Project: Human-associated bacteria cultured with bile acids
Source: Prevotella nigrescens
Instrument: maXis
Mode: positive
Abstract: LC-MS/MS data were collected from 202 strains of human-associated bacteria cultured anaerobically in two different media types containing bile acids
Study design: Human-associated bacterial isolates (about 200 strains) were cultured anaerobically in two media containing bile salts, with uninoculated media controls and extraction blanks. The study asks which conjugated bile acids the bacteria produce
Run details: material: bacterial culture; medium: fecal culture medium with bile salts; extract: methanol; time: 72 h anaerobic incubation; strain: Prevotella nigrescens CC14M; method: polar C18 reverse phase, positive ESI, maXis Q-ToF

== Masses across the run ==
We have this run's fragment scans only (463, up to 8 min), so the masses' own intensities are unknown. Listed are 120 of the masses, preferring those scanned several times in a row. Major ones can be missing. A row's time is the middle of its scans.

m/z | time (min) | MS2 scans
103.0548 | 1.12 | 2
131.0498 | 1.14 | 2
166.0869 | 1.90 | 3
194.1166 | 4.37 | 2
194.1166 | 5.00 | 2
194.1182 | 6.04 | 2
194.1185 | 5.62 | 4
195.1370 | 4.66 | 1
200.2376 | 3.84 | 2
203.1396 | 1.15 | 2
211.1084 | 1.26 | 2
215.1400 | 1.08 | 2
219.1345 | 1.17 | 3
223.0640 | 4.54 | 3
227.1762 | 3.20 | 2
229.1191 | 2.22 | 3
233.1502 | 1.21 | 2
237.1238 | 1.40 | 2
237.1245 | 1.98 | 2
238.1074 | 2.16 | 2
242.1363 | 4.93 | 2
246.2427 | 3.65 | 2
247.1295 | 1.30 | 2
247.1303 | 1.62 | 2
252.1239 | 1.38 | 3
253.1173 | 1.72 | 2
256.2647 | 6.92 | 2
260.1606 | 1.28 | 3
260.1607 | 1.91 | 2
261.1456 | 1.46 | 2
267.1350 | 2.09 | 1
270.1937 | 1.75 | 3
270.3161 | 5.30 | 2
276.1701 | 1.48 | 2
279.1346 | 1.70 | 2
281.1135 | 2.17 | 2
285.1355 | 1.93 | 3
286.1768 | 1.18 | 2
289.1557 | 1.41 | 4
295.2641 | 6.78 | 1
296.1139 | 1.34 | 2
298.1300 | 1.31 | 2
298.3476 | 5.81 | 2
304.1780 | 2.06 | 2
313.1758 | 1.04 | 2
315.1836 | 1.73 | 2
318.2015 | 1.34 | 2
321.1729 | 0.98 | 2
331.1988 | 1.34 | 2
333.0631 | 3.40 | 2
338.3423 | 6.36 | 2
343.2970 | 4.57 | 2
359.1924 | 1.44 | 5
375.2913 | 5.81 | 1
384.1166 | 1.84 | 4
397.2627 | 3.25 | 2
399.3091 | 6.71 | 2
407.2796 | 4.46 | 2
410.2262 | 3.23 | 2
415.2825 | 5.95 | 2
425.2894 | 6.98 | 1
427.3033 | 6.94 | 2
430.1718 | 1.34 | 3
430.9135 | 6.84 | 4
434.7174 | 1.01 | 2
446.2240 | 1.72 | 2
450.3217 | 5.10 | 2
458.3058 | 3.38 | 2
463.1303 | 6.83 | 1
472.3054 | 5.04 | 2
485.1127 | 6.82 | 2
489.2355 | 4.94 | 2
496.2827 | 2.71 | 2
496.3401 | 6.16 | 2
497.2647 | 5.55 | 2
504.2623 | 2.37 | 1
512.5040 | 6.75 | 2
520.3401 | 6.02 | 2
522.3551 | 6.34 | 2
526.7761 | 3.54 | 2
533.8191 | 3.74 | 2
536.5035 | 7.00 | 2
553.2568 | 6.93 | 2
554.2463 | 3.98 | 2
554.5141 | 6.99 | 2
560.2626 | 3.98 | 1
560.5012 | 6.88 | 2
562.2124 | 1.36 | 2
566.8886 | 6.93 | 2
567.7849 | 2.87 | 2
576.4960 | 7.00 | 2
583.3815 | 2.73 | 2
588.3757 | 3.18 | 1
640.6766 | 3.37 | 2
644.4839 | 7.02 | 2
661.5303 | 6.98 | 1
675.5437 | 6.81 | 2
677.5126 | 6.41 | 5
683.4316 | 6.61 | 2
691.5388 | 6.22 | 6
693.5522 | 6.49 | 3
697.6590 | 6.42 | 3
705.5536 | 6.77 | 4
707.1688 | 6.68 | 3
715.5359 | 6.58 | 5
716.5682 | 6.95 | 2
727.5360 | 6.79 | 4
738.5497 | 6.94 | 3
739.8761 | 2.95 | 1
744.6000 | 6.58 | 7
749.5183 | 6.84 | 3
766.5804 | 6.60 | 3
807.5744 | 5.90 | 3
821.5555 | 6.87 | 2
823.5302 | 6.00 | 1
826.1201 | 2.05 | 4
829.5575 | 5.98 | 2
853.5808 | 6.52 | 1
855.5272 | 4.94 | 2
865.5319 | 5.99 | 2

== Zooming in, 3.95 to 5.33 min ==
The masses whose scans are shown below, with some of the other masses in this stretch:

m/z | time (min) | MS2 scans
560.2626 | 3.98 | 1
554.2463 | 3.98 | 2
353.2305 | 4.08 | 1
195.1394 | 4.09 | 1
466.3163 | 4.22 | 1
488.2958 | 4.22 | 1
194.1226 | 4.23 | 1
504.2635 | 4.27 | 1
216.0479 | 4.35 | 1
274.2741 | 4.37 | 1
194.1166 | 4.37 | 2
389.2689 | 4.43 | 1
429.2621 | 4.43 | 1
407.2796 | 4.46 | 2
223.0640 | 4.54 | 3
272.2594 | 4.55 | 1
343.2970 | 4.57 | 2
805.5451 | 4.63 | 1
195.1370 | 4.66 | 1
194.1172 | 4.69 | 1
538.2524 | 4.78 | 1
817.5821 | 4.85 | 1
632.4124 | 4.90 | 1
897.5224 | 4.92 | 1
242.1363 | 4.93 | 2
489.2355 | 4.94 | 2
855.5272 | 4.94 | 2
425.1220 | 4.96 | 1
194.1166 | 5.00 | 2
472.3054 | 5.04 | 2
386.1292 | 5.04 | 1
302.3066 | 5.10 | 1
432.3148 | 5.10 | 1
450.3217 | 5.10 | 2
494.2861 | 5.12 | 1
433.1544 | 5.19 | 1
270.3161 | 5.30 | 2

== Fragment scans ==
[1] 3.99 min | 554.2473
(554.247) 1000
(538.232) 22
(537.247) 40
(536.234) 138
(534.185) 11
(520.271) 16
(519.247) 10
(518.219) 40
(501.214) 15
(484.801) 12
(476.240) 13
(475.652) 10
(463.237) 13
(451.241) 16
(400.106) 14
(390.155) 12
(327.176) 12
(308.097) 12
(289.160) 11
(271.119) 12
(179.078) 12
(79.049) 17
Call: No formula scored well. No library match.

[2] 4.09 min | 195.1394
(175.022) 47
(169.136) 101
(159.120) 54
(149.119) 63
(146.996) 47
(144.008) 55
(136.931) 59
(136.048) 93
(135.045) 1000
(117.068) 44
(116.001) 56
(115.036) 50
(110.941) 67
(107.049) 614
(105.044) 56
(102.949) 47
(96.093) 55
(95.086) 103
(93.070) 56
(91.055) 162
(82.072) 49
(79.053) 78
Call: Small ions: 95.086 C7H11+, 93.070 C7H9+, 91.055 C7H7+. Often a marker: 91.055 (benzyl or tropylium); isomers are possible. No formula scored well. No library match.

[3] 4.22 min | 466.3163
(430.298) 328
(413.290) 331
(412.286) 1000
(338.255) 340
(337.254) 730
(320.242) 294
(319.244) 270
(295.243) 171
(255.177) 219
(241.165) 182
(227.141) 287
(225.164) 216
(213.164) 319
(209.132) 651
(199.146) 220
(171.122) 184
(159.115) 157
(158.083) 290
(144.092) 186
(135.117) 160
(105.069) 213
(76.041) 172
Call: [M+H]+ of C26H43NO6, probably glycocholic acid, CC(CCC(=O)NCC(=O)O)C1CCC2C3C(O)CC4CC(O)CCC4(C)C3CC(O)C12C.

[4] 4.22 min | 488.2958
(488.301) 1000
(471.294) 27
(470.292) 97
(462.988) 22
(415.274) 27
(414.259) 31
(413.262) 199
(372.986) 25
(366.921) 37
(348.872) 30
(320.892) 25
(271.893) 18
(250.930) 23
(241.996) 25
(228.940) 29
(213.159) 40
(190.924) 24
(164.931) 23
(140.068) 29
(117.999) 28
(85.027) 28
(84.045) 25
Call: Comes out with scan 3, and the two masses fit one molecule, C26H43NO6, as [M+H]+ there and [M+Na]+ here. So this ion is probably C26H43NNaO6+.

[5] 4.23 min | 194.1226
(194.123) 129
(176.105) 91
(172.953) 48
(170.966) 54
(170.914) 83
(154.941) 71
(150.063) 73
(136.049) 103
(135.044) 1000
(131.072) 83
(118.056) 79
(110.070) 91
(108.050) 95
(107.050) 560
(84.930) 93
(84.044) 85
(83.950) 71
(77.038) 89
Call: No formula scored well. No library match.

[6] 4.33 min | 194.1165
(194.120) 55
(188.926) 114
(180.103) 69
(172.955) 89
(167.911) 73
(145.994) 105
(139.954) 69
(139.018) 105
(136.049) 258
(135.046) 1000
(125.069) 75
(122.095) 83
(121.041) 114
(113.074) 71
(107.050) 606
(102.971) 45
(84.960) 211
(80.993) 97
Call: Composition C11H16NO2+; not identified further. This scan alone may not settle the call. Much of the strong signal is not assigned to this ion.

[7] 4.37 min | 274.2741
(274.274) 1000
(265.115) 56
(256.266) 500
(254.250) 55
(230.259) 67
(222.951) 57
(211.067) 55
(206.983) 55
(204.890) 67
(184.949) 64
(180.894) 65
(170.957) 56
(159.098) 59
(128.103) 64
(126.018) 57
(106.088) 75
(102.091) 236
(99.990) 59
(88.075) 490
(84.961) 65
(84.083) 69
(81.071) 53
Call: Composition C16H36NO2+; not identified further.

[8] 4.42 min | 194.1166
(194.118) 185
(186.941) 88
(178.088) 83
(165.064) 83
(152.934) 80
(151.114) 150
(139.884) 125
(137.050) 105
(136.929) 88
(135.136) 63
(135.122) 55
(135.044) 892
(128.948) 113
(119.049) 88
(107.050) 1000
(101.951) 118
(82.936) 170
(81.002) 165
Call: Composition C11H16NO2+; not identified further. This scan alone may not settle the call.
Assigned peaks:
  107.050 C7H7O+ loss of C4H9NO
  119.049 C8H7O+ loss of C3H9NO
  135.044 C8H7O2+ loss of C3H9N
  194.118 C11H16NO2+ (precursor)
Chance of each structure for C11H16NO2 [M]+:
  (4-carboxyphenyl)methyl-trimethylazanium, C[N+](C)(C)Cc1ccc(C(=O)O)cc1 (0.24)
  not listed (0.76)

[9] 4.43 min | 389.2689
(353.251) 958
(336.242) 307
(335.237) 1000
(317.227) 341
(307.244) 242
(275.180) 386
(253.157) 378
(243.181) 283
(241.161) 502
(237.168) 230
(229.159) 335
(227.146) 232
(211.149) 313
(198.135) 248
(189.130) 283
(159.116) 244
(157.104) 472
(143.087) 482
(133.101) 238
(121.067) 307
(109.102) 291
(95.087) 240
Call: Composition C24H37O4+; not identified further.

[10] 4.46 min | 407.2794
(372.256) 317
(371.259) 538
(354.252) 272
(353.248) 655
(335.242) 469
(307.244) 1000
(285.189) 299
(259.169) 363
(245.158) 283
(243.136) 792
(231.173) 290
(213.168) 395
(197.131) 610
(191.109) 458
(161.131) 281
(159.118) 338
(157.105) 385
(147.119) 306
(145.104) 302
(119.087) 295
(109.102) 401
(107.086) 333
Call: Mass differences fit 2 H2O to 371.259, 3 H2O to 353.248. Small ions: 159.118 C12H15+, 119.087 C9H11+, 109.102 C8H13+, 107.086 C8H11+. No formula scored well. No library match.

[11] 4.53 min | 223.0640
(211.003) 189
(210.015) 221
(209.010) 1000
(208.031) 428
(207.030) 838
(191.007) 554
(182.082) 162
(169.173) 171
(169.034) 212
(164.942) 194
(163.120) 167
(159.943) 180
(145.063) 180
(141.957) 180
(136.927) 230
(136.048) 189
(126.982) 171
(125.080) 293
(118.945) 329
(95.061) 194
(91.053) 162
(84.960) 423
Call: Best ion formula, uncertain: C9H19S3+. This scan alone may not settle the call. Much of the strong signal is not assigned to this ion.

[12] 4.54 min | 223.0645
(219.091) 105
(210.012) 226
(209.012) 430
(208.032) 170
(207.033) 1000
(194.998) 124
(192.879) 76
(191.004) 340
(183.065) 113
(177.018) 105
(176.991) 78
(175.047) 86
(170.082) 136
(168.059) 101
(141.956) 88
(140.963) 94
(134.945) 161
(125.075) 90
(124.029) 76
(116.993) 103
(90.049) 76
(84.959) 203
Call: Best ion formula, uncertain: C9H19S3+. This scan alone may not settle the call. Much of the strong signal is not assigned to this ion.

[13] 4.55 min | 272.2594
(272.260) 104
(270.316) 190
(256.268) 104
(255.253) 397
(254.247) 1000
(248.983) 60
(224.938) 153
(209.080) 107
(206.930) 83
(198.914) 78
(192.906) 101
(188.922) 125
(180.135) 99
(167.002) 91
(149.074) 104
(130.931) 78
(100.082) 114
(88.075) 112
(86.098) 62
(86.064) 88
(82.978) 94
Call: Composition C16H34NO2+; not identified further. This scan alone may not settle the call. Much of the strong signal is not assigned to this ion.

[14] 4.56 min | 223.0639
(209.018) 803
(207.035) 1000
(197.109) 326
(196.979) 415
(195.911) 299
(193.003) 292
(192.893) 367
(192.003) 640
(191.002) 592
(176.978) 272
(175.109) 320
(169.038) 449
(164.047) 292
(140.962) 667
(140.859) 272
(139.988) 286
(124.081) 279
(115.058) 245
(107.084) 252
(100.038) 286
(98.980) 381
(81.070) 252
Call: Best ion formula, uncertain: C9H19S3+. This scan alone may not settle the call. Much of the strong signal is not assigned to this ion.

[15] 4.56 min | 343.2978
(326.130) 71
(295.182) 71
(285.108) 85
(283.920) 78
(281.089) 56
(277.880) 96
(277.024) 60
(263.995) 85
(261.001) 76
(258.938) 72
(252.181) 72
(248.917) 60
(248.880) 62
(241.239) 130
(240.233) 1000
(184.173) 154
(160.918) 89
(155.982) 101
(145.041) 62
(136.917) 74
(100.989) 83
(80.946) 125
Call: Composition C19H39N2O3+; not identified further. This scan alone may not settle the call.
Assigned peaks:
  240.233 C15H30NO+

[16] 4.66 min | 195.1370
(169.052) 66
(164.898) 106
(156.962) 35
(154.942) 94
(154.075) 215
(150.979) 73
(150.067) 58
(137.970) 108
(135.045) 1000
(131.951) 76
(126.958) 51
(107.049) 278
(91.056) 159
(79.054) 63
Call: Best ion formula, uncertain: C12H19O2+. This scan alone may not settle the call. Much of the strong signal is not assigned to this ion.

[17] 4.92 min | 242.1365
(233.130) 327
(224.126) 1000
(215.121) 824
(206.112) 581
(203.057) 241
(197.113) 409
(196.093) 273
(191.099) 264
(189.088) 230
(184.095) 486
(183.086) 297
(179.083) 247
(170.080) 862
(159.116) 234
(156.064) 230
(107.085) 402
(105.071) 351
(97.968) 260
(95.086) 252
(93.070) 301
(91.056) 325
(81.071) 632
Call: No formula scored well. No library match.

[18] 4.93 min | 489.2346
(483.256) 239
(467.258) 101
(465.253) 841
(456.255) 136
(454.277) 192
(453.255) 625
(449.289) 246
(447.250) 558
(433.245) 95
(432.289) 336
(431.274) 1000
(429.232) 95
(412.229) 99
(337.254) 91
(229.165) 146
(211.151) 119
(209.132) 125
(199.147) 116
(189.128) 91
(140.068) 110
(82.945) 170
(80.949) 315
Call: No formula scored well. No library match.

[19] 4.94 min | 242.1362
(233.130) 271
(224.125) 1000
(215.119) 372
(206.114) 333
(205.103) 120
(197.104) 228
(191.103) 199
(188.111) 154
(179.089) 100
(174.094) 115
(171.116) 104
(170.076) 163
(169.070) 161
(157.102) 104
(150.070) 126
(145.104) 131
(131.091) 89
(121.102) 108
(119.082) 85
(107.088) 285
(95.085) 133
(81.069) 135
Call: Small ions: 119.082 C4H11N2O2+, 81.069 C6H9+. No formula scored well. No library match.

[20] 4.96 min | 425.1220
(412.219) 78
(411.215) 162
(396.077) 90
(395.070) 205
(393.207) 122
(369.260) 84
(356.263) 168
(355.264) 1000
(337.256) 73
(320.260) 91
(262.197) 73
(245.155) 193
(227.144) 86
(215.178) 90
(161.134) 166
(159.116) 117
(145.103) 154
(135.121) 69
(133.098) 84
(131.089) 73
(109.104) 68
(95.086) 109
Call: Best ion formula, uncertain: C21H22NaO8+. This scan alone may not settle the call. Much of the strong signal is not assigned to this ion.

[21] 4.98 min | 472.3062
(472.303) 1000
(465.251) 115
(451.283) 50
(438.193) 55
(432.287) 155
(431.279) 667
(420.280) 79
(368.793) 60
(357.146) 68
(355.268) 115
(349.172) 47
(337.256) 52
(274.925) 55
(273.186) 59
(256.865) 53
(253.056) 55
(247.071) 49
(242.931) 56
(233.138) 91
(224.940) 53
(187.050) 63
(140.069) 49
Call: Best ion formula, uncertain: C26H43NNaO5+. This scan alone may not settle the call.
Assigned peaks:
  140.069 C5H11NNaO2+
  273.186 C18H25O2+
  337.256 C24H33O+
  472.303 C26H43NNaO5+ (precursor)
Chance of each structure for C26H43NO5 [M+Na]+:
  glycodeoxycholic acid, CC(CCC(=O)NCC(=O)O)C1CCC2C3CCC4CC(O)CCC4(C)C3CC(O)C12C (0.18)
  CC(CCC(=O)O)C1CCC2C3CCC4CC(OC(=O)CN)CCC4(C)C3CC(O)C12C (0.04)
  not listed (0.78)

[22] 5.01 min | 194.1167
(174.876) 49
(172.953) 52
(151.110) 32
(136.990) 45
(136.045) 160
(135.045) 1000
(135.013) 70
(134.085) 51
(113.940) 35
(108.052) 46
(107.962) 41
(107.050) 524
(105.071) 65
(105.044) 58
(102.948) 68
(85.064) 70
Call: Composition C11H16NO2+; not identified further. This scan alone may not settle the call.
Assigned peaks:
  105.071 C8H9+ loss of C3H7NO2
  107.050 C7H7O+ loss of C4H9NO
  135.045 C8H7O2+ loss of C3H9N
Chance of each structure:
  (4-carboxyphenyl)methyl-trimethylazanium, C[N+](C)(C)Cc1ccc(C(=O)O)cc1 as [M]+ (0.11)
  2-phenyl-2-(trimethylazaniumyl)acetate, C[N+](C)(C)C(C(=O)[O-])c1ccccc1 as [M+H]+ (0.03)
  C[N+](C)(C)CC(=O)c1ccc(O)cc1 as [M]+ (in silico) (0.03)
  not listed (0.83)

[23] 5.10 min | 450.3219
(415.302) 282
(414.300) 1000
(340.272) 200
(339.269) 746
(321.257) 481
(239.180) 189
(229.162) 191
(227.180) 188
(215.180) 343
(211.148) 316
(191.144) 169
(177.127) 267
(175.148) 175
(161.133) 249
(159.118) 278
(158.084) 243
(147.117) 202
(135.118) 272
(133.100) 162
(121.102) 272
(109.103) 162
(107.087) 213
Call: [M+H]+ of C26H43NO5, probably Glycoursodeoxycholic acid, CC(CCC(=O)NCC(=O)O)C1CCC2C3C(O)CC4CC(O)CCC4(C)C3CCC12C. Likely class: Steroids and steroid derivatives.
Assigned peaks:
  107.087 C8H11+
  109.103 C8H13+
  121.102 C9H13+
  135.118 C10H15+
  147.117 C11H15+
  159.118 C12H15+
  161.133 C12H17+
  177.127 C12H17O+
  191.144 C13H19O+
  211.148 C16H19+
  215.180 C16H23+
  227.180 C17H23+
  239.180 C18H23+
  339.269 C24H35O+
  414.300 C26H40NO3+ loss of 2 H2O
Chance of each structure for C26H43NO5 [M+H]+:
  Glycoursodeoxycholic acid, CC(CCC(=O)NCC(=O)O)C1CCC2C3C(O)CC4CC(O)CCC4(C)C3CCC12C (0.80)
  glycodeoxycholic acid, CC(CCC(=O)NCC(=O)O)C1CCC2C3CCC4CC(O)CCC4(C)C3CC(O)C12C (0.03)
  not listed (0.17)

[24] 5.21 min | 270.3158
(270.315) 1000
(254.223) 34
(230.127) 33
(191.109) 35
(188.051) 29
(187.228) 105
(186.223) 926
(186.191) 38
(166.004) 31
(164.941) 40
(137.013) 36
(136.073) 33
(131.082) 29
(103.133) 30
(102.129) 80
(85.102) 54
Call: Composition C18H40N+; not identified further. This scan alone may not settle the call.
Assigned peaks:
  85.102 C6H13+
  102.129 C6H16N+
  186.223 C12H28N+ loss of C6H12
  270.315 C18H40N+ (precursor)

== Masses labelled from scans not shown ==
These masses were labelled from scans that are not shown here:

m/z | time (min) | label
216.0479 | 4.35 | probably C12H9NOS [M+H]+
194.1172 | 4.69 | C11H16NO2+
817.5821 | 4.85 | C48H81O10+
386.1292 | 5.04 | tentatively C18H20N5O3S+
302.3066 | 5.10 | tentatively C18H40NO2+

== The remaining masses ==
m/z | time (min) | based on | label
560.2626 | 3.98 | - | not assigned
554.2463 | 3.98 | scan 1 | not assigned
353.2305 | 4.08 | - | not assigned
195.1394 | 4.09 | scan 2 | not assigned
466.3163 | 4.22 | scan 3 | likely glycocholic acid, C26H43NO6 [M+H]+
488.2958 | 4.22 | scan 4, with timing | probably [M+Na]+ of the molecule that gives 466.3163 (likely glycocholic acid)
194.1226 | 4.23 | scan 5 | not assigned
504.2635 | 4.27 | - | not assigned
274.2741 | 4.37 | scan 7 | probably C16H36NO2+
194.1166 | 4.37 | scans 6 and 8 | probably C11H16NO2+ (the spectrum may be mixed)
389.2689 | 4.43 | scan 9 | probably C24H37O4+
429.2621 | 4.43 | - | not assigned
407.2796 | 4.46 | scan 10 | not assigned
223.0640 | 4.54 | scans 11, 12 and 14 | tentatively C9H19S3+ (the spectrum may be mixed)
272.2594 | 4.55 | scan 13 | probably C16H34NO2+ (the spectrum may be mixed)
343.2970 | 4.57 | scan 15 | probably C19H39N2O3+
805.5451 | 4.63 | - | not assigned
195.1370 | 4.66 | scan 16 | tentatively C12H19O2+ (the spectrum may be mixed)
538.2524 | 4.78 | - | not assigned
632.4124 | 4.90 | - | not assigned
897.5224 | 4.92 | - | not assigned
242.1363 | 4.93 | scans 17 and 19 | not assigned
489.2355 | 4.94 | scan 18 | not assigned
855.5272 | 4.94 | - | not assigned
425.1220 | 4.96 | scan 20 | tentatively C21H22NaO8+ (the spectrum may be mixed)
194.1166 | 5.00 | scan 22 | probably C11H16NO2+
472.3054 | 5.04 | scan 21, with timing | probably [M+Na]+ of the molecule that gives 450.3217 (likely Glycoursodeoxycholic acid)
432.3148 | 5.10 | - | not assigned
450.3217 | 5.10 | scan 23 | likely Glycoursodeoxycholic acid, C26H43NO5 [M+H]+
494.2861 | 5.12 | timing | probably [M+2Na-H]+ of the molecule that gives 450.3217 (likely Glycoursodeoxycholic acid)
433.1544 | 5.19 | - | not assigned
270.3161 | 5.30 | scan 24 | probably C18H40N+

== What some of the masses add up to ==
- At 4.22 min, 2 masses probably come from one molecule, likely glycocholic acid (C26H43NO6): 466.3163 [M+H]+ and 488.2958 [M+Na]+.
- At 5.10 min, 3 masses probably come from one molecule, likely Glycoursodeoxycholic acid (C26H43NO5): 450.3217 [M+H]+, 472.3054 [M+Na]+ and 494.2861 [M+2Na-H]+.